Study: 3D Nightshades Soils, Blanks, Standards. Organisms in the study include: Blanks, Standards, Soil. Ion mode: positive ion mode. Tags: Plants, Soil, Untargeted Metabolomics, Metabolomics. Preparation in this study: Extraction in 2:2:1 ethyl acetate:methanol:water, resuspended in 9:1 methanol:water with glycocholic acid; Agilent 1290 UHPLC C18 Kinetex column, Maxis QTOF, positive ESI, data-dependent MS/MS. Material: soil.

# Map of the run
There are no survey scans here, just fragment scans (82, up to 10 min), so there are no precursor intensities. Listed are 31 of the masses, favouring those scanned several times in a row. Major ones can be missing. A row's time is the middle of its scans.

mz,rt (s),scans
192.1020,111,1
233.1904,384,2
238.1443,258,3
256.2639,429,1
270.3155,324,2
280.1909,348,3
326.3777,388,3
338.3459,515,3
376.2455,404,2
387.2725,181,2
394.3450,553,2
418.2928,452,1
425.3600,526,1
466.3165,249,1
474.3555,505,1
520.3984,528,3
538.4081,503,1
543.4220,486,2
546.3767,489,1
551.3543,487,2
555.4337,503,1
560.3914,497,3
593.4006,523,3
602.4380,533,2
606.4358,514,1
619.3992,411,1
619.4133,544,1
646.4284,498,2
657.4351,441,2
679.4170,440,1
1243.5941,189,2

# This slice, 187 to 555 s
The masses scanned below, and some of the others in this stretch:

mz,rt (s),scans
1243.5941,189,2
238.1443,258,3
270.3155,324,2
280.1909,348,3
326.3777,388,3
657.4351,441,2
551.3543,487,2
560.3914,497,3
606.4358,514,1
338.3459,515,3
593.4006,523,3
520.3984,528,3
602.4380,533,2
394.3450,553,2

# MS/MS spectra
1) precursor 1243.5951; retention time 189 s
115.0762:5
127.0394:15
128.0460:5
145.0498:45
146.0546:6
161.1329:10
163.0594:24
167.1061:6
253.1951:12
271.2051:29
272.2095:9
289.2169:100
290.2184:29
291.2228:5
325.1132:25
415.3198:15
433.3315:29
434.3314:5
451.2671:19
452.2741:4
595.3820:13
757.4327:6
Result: Tentatively CC1CCC2(OC1)OC1CC3C4CCC5CC(OC6OC(CO)C(O)C(OC7OC(CO)C(OC8OC(CO)C(O)C(OC9OC(CO)C(O)C(O)C9O)C8OC8OC(CO)C(O)C(O)C8O)C(O)C7O)C6O)C(O)CC5(C)C4CCC3(C)C1C2C or a related isomer (C57H94O29, [M+H]+). Confidence 0.52. Likely class: Steroids and steroid derivatives.
Peak assignments: 757.4327: C39H65O14+ | 433.3315: C27H45O4+ | 415.3198: C27H43O3+ | 325.1132: C12H21O10+ | 289.2169: C19H29O2+ | 271.2051: C19H27O+ | 253.1951: C19H25+ | 167.1061: C10H15O2+ | 163.0594: C6H11O5+ | 161.1329: C12H17+ | 145.0498: C6H9O4+ | 127.0394: C6H7O3+ | 115.0762: C6H11O2+

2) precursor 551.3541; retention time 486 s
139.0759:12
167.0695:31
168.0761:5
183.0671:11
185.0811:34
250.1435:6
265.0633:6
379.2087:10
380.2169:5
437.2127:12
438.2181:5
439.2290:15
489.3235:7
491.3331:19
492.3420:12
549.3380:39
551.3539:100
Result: Ion C29H52NaO8+, likely [M+Na]+ of C29H52O8; structure open. Confidence 0.84.
Peak assignments: 551.3539: precursor | 491.3331: C27H48NaO6+ (C2H4O2 lost) | 439.2290: C21H36NaO8+ | 437.2127: C21H34NaO8+ | 379.2087: C19H32NaO6+ | 185.0811: C9H13O4+ | 139.0759: C8H11O2+

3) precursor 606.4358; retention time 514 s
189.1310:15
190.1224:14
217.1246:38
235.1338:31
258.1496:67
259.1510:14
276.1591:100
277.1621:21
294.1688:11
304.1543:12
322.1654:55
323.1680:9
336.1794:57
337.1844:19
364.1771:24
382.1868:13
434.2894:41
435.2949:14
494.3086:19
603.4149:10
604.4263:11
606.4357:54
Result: Formula candidates: C35H60NO7+ 0.54. If C35H60NO7+: fragment formulas: 494.3086 C27H44NO7+, 434.2894 C25H40NO5+, 382.1868 C19H28NO7+, 364.1771 C19H26NO6+, 336.1794 C18H26NO5+, 322.1654 C17H24NO5+, 304.1543 C17H22NO4+, 294.1688 C16H24NO4+, 276.1591 C16H22NO3+, 258.1496 C16H20NO2+, 235.1338 C14H19O3+, 190.1224 C12H16NO+. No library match.

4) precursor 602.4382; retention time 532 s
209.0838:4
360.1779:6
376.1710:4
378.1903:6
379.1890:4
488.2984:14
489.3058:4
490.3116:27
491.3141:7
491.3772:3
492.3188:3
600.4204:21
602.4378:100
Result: Formula candidates: C36H60NO6+ 0.24. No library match.

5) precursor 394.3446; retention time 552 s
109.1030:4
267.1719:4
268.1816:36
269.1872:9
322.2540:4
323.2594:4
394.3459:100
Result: Best ion formula, uncertain: C28H44N+. A better scan would help confirm this.

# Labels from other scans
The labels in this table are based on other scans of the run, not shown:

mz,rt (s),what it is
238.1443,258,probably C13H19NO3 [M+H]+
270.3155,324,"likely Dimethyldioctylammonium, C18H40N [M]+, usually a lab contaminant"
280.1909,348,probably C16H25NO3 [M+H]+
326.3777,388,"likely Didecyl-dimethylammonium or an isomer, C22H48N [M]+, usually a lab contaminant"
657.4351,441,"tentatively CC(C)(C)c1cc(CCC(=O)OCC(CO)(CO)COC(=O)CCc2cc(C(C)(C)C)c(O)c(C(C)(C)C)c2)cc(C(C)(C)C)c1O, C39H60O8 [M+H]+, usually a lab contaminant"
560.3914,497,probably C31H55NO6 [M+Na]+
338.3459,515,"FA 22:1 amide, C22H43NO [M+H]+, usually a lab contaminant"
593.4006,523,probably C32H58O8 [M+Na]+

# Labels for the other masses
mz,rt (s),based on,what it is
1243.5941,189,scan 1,"tentatively CC1CCC2(OC1)OC1CC3C4CCC5CC(OC6OC(CO)C(O)C(OC7OC(CO)C(OC8OC(CO)C(O)C(OC9OC(CO)C(O)C(O)C9O)C8OC8OC(CO)C(O)C(O)C8O)C(O)C7O)C6O)C(O)CC5(C)C4CCC3(C)C1C2C or an isomer, C57H94O29 [M+H]+"
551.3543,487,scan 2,probably C29H52O8 [M+Na]+
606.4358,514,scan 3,not assigned
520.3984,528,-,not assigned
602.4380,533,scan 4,not assigned
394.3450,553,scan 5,tentatively C28H44N+